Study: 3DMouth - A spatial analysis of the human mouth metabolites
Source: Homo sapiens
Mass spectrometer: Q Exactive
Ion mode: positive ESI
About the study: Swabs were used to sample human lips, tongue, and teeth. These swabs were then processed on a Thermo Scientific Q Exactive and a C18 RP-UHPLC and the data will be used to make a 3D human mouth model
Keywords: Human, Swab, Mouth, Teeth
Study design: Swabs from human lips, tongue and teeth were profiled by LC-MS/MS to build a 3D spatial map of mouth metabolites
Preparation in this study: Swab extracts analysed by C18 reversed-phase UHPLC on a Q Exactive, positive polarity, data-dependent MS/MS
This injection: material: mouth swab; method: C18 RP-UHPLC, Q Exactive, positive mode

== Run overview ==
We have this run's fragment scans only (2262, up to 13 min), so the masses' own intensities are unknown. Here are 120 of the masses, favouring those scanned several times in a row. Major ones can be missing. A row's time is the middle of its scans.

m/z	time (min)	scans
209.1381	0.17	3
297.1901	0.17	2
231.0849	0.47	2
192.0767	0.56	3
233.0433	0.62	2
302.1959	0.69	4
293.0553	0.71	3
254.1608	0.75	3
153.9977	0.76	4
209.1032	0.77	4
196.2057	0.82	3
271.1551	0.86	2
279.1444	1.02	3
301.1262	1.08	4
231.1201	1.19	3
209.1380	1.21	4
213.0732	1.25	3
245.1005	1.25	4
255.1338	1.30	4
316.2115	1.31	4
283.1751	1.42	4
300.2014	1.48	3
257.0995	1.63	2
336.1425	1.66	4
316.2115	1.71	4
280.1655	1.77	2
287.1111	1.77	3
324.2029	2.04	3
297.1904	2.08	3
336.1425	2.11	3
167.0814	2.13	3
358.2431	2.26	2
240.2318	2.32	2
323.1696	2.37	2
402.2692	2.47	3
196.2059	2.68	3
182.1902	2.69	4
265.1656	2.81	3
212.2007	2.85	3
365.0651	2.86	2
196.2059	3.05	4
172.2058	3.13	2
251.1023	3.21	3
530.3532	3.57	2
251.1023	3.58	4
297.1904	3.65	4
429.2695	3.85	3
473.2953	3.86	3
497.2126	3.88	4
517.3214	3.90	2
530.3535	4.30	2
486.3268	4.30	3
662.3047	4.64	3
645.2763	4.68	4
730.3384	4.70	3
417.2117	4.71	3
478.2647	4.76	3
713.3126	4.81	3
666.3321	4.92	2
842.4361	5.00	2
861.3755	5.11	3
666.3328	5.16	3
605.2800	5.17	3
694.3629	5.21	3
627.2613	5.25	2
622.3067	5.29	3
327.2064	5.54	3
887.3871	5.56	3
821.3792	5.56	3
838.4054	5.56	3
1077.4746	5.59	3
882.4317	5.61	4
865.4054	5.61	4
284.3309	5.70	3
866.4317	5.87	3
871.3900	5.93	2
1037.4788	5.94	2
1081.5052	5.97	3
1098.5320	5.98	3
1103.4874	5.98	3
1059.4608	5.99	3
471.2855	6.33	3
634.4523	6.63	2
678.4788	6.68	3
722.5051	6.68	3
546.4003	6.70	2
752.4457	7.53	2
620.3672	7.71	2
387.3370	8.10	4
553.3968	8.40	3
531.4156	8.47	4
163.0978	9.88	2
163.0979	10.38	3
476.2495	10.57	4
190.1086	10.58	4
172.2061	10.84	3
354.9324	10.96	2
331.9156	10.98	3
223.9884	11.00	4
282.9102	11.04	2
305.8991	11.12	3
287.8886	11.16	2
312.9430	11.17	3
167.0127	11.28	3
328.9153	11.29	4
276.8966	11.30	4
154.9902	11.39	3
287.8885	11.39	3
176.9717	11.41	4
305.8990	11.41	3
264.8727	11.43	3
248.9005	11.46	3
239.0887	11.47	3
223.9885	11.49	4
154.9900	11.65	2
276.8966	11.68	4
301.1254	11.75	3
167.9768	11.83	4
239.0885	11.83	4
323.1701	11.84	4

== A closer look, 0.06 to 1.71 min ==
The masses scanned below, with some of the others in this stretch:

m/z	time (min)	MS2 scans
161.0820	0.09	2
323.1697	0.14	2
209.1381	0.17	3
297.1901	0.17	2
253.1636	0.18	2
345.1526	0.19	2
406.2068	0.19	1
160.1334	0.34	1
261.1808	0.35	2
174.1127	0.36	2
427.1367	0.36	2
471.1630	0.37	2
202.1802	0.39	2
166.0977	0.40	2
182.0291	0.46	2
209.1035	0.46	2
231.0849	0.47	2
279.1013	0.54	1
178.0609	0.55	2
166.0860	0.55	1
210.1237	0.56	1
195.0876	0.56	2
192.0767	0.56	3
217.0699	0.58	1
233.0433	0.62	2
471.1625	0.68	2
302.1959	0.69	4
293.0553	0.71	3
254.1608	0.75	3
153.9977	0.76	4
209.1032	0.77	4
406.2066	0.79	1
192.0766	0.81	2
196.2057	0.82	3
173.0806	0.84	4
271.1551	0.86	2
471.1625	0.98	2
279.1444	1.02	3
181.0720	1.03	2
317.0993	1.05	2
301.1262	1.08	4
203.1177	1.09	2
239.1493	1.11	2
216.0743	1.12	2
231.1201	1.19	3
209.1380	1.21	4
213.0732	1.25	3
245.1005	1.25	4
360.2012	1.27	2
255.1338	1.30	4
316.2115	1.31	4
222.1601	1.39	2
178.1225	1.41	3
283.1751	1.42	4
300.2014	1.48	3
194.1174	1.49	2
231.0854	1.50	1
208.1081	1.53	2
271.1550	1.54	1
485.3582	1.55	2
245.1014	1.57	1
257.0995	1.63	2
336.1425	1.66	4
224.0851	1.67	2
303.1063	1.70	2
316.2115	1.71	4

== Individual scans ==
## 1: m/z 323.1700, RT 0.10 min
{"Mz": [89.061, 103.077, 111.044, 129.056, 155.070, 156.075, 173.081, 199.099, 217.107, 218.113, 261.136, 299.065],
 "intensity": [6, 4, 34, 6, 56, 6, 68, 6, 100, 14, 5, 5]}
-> Composition C14H27O8+; not identified further. Estimated probability 0.98. Likely class: Fatty Acyls.
Peak formulas, by exact mass:
261.136 = C12H21O6+ (loss of C2H6O2)
217.107 = C10H17O5+
173.081 = C8H13O4+
129.056 = C6H9O3+
111.044 = C6H7O2+
103.077 = C5H11O2+
89.061 = C4H9O2+

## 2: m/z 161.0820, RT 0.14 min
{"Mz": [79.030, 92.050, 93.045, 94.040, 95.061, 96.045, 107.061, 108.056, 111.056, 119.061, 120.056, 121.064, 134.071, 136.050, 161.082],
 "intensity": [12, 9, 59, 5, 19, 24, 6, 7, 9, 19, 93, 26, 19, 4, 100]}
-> Composition C8H9N4+; not identified further. Estimated probability 1.00.
Peak formulas, by exact mass:
161.082 = C8H9N4+ (precursor)
134.071 = C7H8N3+ (loss of HCN)
120.056 = C6H6N3+ (loss of C2H3N)
119.061 = C7H7N2+ (loss of CH2N2)
108.056 = C5H6N3+ (loss of C3H3N)
107.061 = C6H7N2+ (loss of C2H2N2)
95.061 = C5H7N2+ (loss of C3H2N2)
94.040 = C4H4N3+ (loss of C4H5N)
93.045 = C5H5N2+ (loss of C3H4N2)
92.050 = C6H6N+ (loss of C2H3N3)
79.030 = C4H3N2+ (loss of C4H6N2)

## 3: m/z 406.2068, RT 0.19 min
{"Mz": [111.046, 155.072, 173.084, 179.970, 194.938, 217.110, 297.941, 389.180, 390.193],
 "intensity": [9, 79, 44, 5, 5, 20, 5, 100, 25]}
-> Composition C18H32NO9+; not identified further. Estimated probability 0.99. Likely class: Carboxylic acids and derivatives.
Peak formulas, by exact mass:
389.180 = C18H29O9+ (loss of NH3)
111.046 = C6H7O2+

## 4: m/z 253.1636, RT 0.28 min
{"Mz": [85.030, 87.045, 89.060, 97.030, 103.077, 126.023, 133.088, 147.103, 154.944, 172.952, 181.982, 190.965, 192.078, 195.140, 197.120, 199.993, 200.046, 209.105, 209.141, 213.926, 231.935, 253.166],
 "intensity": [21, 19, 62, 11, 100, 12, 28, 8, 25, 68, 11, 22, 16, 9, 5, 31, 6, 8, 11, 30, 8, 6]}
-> Likely formula C11H24O6 ([M+H]+, ion C11H25O6+). Estimated probability 0.97.
Peak formulas, by exact mass:
253.166 = C11H25O6+ (precursor)
209.141 = C9H21O5+ (loss of C2H4O)
147.103 = C7H15O3+
103.077 = C5H11O2+
97.030 = C5H5O2+
89.060 = C4H9O2+
87.045 = C4H7O2+
85.030 = C4H5O2+
Possible structures for C11H24O6 [M+H]+ (probability):
2,5,8,11,14-Pentaoxahexadecan-16-ol, COCCOCCOCCOCCOCCO (0.20)
none of these (0.80)

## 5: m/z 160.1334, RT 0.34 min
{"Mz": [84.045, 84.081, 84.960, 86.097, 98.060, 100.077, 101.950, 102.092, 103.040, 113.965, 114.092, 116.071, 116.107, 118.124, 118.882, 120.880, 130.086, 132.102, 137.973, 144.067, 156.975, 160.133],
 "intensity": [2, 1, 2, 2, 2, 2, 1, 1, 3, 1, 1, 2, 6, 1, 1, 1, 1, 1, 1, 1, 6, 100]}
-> Composition C8H18NO2+; not identified further. Estimated probability 0.99.
Peak formulas, by exact mass:
160.133 = C8H18NO2+ (precursor)
132.102 = C6H14NO2+ (loss of C2H4)
130.086 = C6H12NO2+ (loss of C2H6)
118.124 = C6H16NO+ (loss of C2H2O)
116.107 = C6H14NO+ (loss of C2H4O)
116.071 = C5H10NO2+ (loss of C3H8)
114.092 = C6H12NO+ (loss of C2H6O)
102.092 = C5H12NO+ (loss of C3H6O)
100.077 = C5H10NO+ (loss of C3H8O)
98.060 = C5H8NO+
86.097 = C5H12N+ (loss of C3H6O2)
84.081 = C5H10N+ (loss of C3H8O2)
84.045 = C4H6NO+

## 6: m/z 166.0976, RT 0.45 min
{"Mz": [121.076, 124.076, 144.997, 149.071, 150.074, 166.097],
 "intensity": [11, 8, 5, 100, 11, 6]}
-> Likely formula C8H11N3O ([M+H]+, ion C8H12N3O+). Estimated probability 0.82.
Peak formulas, by exact mass:
166.097 = C8H12N3O+ (precursor)
149.071 = C8H9N2O+ (loss of NH3)
124.076 = C7H10NO+ (loss of CH2N2)
121.076 = C7H9N2+ (loss of CH3NO)
Possible structures for C8H11N3O [M+H]+ (probability):
(3-amino-4-methylphenyl)urea, Cc1ccc(NC(N)=O)cc1N (0.25)
(5-amino-2-methylphenyl)urea, Cc1ccc(N)cc1NC(N)=O (0.11)
(3-amino-2-methylphenyl)urea, Cc1c(N)cccc1NC(N)=O (0.03)
none of these (0.61)

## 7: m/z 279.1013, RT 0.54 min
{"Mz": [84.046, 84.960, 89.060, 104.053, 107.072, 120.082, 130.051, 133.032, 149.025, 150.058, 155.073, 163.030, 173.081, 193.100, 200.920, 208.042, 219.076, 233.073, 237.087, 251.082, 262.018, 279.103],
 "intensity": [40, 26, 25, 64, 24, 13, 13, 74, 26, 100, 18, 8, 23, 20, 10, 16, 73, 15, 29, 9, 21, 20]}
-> Likely formula C10H18N2O5S ([M+H]+, ion C10H19N2O5S+). Estimated probability 0.98. Likely class: Carboxylic acids and derivatives.
Peak formulas, by exact mass:
279.103 = C10H19N2O5S+ (precursor)
208.042 = C10H10NO2S+
193.100 = C7H17N2O2S+ (loss of C3H2O3)
173.081 = C8H13O4+
150.058 = C5H12NO2S+
149.025 = C8H5O3+
133.032 = C5H9O2S+
130.051 = C5H8NO3+
120.082 = C8H10N+
107.072 = C4H11O3+
104.053 = C4H10NS+
89.060 = C4H9O2+
84.046 = C4H6NO+
Possible structures for C10H18N2O5S [M+H]+ (probability):
gamma-Glutamylmethionine, CSCCC(NC(=O)CCC(N)C(=O)O)C(=O)O (0.11)
none of these (0.89)

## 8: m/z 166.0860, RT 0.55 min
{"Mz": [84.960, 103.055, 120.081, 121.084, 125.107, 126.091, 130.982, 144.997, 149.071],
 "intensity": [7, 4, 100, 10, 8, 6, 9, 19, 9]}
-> C9H11NO2, seen as [M+H]+; assigned to Phenylalanine, NC(Cc1ccccc1)C(=O)O. Estimated probability 0.92. Likely class: Carboxylic acids and derivatives.
Peak formulas, by exact mass:
120.081 = C8H10N+ phenylalanine immonium
103.055 = C8H7+ (loss of CH5NO2)
Possible structures for C9H11NO2 [M+H]+ (probability):
Phenylalanine, NC(Cc1ccccc1)C(=O)O (0.92)
none of these (0.08)

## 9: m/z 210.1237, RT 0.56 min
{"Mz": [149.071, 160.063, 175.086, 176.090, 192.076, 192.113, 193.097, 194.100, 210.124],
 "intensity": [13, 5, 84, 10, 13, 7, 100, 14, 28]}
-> Likely formula C10H15N3O2 ([M+H]+, ion C10H16N3O2+). Estimated probability 0.99. Likely class: Benzene and substituted derivatives.
Peak formulas, by exact mass:
210.124 = C10H16N3O2+ (precursor)
193.097 = C10H13N2O2+ (loss of NH3)
192.113 = C10H14N3O+ (loss of H2O)
175.086 = C10H11N2O+ (loss of H2O + NH3)
149.071 = C8H9N2O+ (loss of C2H7NO)

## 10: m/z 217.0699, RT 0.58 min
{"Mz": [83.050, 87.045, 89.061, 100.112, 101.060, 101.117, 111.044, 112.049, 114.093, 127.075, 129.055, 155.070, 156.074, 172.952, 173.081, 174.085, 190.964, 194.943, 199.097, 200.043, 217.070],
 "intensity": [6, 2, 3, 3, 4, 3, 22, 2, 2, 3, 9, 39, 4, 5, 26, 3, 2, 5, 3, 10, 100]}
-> Composition C8H10N4NaO2+; not identified further. This ion alone may not settle the call. Estimated probability 0.98.
Peak formulas, by exact mass:
217.070 = C8H10N4NaO2+ (precursor)
200.043 = C8H7N3NaO2+ (loss of NH3)
173.081 = C7H10N4Na+ (loss of CO2)
111.044 = C6H7O2+
101.060 = C5H9O2+
87.045 = C4H7O2+
83.050 = C5H7O+

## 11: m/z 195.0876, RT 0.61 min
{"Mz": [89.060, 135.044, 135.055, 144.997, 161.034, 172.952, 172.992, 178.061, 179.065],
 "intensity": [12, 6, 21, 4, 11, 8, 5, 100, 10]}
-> Composition C8H11N4O2+; not identified further. Estimated probability 1.00.
Peak formulas, by exact mass:
178.061 = C8H8N3O2+ (loss of NH3)
135.055 = C7H7N2O+ (loss of CH4N2O)
Possible structures for C8H10N4O2 [M+H]+ (probability):
[3-(carbamoylamino)phenyl]urea, NC(=O)Nc1cccc(NC(N)=O)c1 (0.38)
3-(2-carbamoylhydrazinyl)benzamide, NC(=O)NNc1cccc(C(N)=O)c1 (0.04)
none of these (0.58)

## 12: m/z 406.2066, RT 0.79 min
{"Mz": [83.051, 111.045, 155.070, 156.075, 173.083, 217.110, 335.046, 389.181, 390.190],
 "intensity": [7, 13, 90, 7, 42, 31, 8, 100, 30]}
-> Composition C18H32NO9+; not identified further. Estimated probability 0.99. Likely class: Carboxylic acids and derivatives.
Peak formulas, by exact mass:
389.181 = C18H29O9+ (loss of NH3)
111.045 = C6H7O2+
83.051 = C5H7O+

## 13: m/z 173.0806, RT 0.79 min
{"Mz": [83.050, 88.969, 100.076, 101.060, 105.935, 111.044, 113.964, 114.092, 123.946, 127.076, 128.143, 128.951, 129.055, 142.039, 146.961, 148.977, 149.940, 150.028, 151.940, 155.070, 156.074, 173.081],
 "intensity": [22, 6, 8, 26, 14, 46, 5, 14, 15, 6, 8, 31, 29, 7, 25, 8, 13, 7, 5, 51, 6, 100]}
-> Composition C8H13O4+; not identified further. Possibly formed in the source. Estimated probability 0.99.
Peak formulas, by exact mass:
173.081 = C8H13O4+ (precursor)
129.055 = C6H9O3+ (loss of C2H4O)
127.076 = C7H11O2+ (loss of CH2O2)
111.044 = C6H7O2+ (loss of C2H6O2)
101.060 = C5H9O2+ (loss of C3H4O2)
83.050 = C5H7O+ (loss of C3H6O3)

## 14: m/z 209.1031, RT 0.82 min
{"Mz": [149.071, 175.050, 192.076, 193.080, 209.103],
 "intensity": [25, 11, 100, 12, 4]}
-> Composition C9H13N4O2+; not identified further. Estimated probability 1.00.
Peak formulas, by exact mass:
209.103 = C9H13N4O2+ (precursor)
192.076 = C9H10N3O2+ (loss of NH3)
149.071 = C8H9N2O+ (loss of CH4N2O)

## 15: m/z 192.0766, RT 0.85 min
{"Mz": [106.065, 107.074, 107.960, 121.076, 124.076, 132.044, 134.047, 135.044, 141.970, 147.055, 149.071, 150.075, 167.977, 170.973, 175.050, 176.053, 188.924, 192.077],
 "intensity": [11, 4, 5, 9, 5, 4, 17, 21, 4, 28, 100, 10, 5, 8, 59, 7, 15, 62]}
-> Composition C9H10N3O2+; not identified further. Estimated probability 1.00.
Peak formulas, by exact mass:
192.077 = C9H10N3O2+ (precursor)
175.050 = C9H7N2O2+ (loss of NH3)
149.071 = C8H9N2O+ (loss of HNCO)
147.055 = C8H7N2O+ (loss of CH3NO)
135.044 = C8H7O2+ (loss of CH3N3)
132.044 = C8H6NO+ (loss of CH4N2O)
124.076 = C7H10NO+ (loss of C2N2O)
121.076 = C7H9N2+ (loss of C2HNO2)
106.065 = C7H8N+ (loss of C2H2N2O2)

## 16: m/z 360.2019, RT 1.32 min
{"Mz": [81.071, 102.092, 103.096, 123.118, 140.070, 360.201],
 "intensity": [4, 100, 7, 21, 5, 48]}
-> Likely formula C17H29NO7 ([M+H]+, ion C17H30NO7+). Estimated probability 0.92.
Peak formulas, by exact mass:
360.201 = C17H30NO7+ (precursor)
140.070 = C7H10NO2+
123.118 = C9H15+
102.092 = C5H12NO+
81.071 = C6H9+
Possible structures for C17H29NO7 [M+H]+ (probability):
CC1(C)CC(OC(=O)CC(CC(=O)O)C(=O)O)CC(C)(C)N1CCO (in silico) (0.13)
none of these (0.87)

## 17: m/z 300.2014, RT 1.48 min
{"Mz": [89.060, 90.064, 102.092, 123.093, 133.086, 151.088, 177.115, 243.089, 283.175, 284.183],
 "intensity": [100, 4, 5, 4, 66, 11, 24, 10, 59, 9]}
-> C12H26O7, seen as [M+NH4]+; assigned to Hexaethylene glycol, OCCOCCOCCOCCOCCOCCO. Estimated probability 0.92. Likely class: Organooxygen compounds.
Peak formulas, by exact mass:
283.175 = C12H27O7+ (loss of NH3)
89.060 = C4H9O2+ (piece *CCOCCO)
Possible structures for C12H26O7 [M+NH4]+ (probability):
Hexaethylene glycol, OCCOCCOCCOCCOCCOCCO (0.92)
none of these (0.08)

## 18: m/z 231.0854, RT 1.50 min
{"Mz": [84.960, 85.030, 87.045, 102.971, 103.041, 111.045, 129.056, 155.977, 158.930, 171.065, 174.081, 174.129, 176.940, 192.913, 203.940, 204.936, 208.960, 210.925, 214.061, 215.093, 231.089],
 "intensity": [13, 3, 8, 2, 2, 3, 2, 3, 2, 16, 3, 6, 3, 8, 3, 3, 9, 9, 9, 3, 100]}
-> Mass differences fit C2H4O2 to 171.065. Low-mass fragments fit 87.045 C4H7O2+, 85.030 C4H5O2+.

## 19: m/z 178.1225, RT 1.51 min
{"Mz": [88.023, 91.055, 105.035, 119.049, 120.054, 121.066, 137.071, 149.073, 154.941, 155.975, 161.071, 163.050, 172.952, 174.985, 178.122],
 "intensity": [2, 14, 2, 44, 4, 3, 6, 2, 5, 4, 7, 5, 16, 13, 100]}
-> Composition C11H16NO+; not identified further. Estimated probability 1.00.
Peak formulas, by exact mass:
178.122 = C11H16NO+ (precursor)
121.066 = C8H9O+ (loss of C3H7N)
119.049 = C8H7O+ (loss of C3H9N)
105.035 = C7H5O+ (loss of C4H11N)
91.055 = C7H7+ (loss of C4H9NO)

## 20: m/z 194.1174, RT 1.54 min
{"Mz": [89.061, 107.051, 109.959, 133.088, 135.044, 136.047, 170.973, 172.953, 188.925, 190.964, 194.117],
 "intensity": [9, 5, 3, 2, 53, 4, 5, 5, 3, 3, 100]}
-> Composition C11H16NO2+; not identified further. Estimated probability 0.99.
Peak formulas, by exact mass:
194.117 = C11H16NO2+ (precursor)
135.044 = C8H7O2+ (loss of C3H9N)
107.051 = C7H7O+ (loss of C4H9NO)

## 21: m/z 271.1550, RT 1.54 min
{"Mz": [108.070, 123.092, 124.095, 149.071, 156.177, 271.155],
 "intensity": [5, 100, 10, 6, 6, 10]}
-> Ion formula probably C15H19N4O+. Estimated probability 0.54.
Peak formulas, by exact mass:
271.155 = C15H19N4O+ (precursor)
149.071 = C8H9N2O+
123.092 = C7H11N2+
Possible structures for C15H18N4O [M+H]+ (probability):
1,3-bis(5-amino-2-methylphenyl)urea, Cc1ccc(N)cc1NC(=O)Nc1cc(N)ccc1C (0.23)
1,3-bis(3-amino-4-methylphenyl)urea, Cc1ccc(NC(=O)Nc2ccc(C)c(N)c2)cc1N (0.07)
none of these (0.70)

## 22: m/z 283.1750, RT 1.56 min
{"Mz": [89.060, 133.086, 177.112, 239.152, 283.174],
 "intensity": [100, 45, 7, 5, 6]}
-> Comes out with scan 17, and the two masses fit one molecule, C12H26O7, as [M+NH4]+ there and [M+H]+ here. Neutral formula C12H26O7 ([M+H]+); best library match Hexaethylene glycol, SMILES C(COCCOCCOCCO)OCCOCCO. (Organooxygen compounds).
Peak formulas, by exact mass:
283.174 = C12H27O7+ (precursor)
239.152 = C10H23O6+ (loss of C2H4O)
177.112 = C8H17O4+ (piece *CCOCCOCCOCCO)
89.060 = C4H9O2+ (piece *CCOCCO)

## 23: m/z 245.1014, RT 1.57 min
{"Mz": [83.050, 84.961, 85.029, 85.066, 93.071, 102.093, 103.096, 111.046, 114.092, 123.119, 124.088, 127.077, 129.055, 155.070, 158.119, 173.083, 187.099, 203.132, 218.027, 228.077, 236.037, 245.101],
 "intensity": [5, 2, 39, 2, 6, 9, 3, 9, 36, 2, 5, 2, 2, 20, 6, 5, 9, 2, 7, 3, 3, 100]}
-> Ion formula probably C10H14N4NaO2+. A better scan would help confirm this. Estimated probability 0.80.
Peak formulas, by exact mass:
245.101 = C10H14N4NaO2+ (precursor)
228.077 = C10H11N3NaO2+ (loss of NH3)
187.099 = C10H11N4+
173.083 = C9H9N4+
127.077 = C7H11O2+
124.088 = C6H10N3+
114.092 = C6H12NO+
111.046 = C6H7O2+
102.093 = C5H12NO+
93.071 = C7H9+
85.066 = C5H9O+
85.029 = C4H5O2+
83.050 = C5H7O+

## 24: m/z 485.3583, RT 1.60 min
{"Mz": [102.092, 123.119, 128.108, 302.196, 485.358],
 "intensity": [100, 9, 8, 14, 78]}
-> Likely CC1(C)CC(OC(=O)CCC(=O)OC2CC(C)(C)N(CCO)C(C)(C)C2)CC(C)(C)N1CCO (C26H48N2O6, [M+H]+). Estimated probability 0.72. Likely class: Piperidines.
Peak formulas, by exact mass:
485.358 = C26H49N2O6+ (precursor)
302.196 = C15H28NO5+ (piece *OC(=O)CCC(=O)OC1CC(C)(C)N(CCO)C(C)(C)C1)
128.108 = C7H14NO+
123.119 = C9H15+
102.092 = C5H12NO+
Possible structures for C26H48N2O6 [M+H]+ (probability):
CC1(C)CC(OC(=O)CCC(=O)OC2CC(C)(C)N(CCO)C(C)(C)C2)CC(C)(C)N1CCO (0.72)
CCON1C(C)(C)CC(OC(=O)CCC(=O)OC2CC(C)(C)N(OCC)C(C)(C)C2)CC1(C)C (0.04)
none of these (0.24)

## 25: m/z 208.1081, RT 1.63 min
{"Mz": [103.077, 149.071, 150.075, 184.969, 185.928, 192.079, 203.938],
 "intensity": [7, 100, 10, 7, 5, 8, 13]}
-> Likely formula C10H13N3O2 ([M+H]+, ion C10H14N3O2+). Estimated probability 0.73.
Peak formulas, by exact mass:
149.071 = C8H9N2O+ (loss of C2H5NO)
103.077 = C5H11O2+

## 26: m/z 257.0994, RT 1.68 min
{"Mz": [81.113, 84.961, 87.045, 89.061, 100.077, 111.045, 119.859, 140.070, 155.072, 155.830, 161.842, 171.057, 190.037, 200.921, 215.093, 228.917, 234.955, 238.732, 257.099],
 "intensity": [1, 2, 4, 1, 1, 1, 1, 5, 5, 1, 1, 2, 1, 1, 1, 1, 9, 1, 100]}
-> Composition C10H18NaO6+; not identified further. This ion alone may not settle the call.

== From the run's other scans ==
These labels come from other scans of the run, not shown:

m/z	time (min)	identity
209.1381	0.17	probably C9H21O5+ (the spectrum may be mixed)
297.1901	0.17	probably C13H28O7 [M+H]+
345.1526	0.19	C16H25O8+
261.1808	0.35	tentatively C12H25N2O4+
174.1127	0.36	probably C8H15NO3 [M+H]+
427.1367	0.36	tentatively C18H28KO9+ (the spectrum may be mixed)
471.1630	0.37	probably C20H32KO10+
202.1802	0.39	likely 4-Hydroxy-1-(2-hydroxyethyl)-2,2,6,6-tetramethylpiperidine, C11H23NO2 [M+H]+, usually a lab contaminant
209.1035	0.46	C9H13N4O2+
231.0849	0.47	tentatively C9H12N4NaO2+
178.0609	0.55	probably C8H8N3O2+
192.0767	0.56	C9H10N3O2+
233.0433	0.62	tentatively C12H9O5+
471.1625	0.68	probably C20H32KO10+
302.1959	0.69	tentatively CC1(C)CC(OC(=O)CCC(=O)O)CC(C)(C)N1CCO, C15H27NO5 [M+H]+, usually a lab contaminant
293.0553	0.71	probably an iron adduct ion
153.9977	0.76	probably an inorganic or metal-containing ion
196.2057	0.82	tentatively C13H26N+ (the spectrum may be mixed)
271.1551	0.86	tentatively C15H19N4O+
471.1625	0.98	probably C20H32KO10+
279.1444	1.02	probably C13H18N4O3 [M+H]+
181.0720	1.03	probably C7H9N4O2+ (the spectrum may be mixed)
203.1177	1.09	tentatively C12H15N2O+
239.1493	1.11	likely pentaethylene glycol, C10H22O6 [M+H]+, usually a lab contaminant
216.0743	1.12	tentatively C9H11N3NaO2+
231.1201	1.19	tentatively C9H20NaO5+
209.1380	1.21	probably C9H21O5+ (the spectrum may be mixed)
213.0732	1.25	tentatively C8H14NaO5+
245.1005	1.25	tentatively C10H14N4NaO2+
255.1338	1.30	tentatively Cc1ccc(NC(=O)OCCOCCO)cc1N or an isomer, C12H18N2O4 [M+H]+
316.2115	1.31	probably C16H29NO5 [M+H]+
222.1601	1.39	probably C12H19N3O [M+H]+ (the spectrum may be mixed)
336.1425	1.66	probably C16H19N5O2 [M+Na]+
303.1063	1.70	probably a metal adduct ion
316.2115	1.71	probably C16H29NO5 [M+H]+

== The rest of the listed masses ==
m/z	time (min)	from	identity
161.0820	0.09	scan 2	C8H9N4+
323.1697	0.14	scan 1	C14H27O8+
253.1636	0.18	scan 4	probably C11H24O6 [M+H]+
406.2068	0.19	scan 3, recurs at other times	C18H32NO9+ (perhaps background, or a peak's tail)
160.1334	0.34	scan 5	C8H18NO2+
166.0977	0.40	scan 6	probably C8H11N3O [M+H]+
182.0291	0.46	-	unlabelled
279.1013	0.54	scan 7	probably C10H18N2O5S [M+H]+
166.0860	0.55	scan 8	Phenylalanine, C9H11NO2 [M+H]+
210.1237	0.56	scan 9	probably C10H15N3O2 [M+H]+
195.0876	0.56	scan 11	C8H11N4O2+
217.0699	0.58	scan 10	probably C8H10N4NaO2+
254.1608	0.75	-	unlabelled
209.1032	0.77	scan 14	C9H13N4O2+
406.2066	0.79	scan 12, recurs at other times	C18H32NO9+ (perhaps background, or a peak's tail)
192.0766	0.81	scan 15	C9H10N3O2+
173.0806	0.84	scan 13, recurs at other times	C8H13O4+ (perhaps background, or a peak's tail)
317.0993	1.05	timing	probably [M+K]+ of the molecule that gives 279.1444 (C13H18N4O3)
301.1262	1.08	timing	probably [M+Na]+ of the molecule that gives 279.1444 (C13H18N4O3)
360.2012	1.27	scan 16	probably C17H29NO7 [M+H]+
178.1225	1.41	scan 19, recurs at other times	C11H16NO+ (perhaps background, or a peak's tail)
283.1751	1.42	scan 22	putatively Hexaethylene glycol, C12H26O7 [M+H]+, usually a lab contaminant
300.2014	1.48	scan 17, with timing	probably [M+NH4]+ of the molecule that gives 283.1751 (putatively Hexaethylene glycol), usually a lab contaminant
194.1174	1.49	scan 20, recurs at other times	C11H16NO2+ (perhaps background, or a peak's tail)
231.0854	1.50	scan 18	unlabelled
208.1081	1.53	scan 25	probably C10H13N3O2 [M+H]+
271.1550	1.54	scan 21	tentatively C15H19N4O+
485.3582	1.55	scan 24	likely CC1(C)CC(OC(=O)CCC(=O)OC2CC(C)(C)N(CCO)C(C)(C)C2)CC(C)(C)N1CCO, C26H48N2O6 [M+H]+, usually a lab contaminant
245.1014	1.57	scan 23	tentatively C10H14N4NaO2+
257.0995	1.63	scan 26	probably C10H18NaO6+
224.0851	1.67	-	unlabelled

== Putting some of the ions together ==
- At 1.02 min, 3 masses probably come from one molecule, C13H18N4O3: 279.1444 [M+H]+, 301.1262 [M+Na]+ and 317.0993 [M+K]+.
- At 1.42 min, 2 masses probably come from one molecule, putatively Hexaethylene glycol (C12H26O7), usually a lab contaminant: 283.1751 [M+H]+ and 300.2014 [M+NH4]+.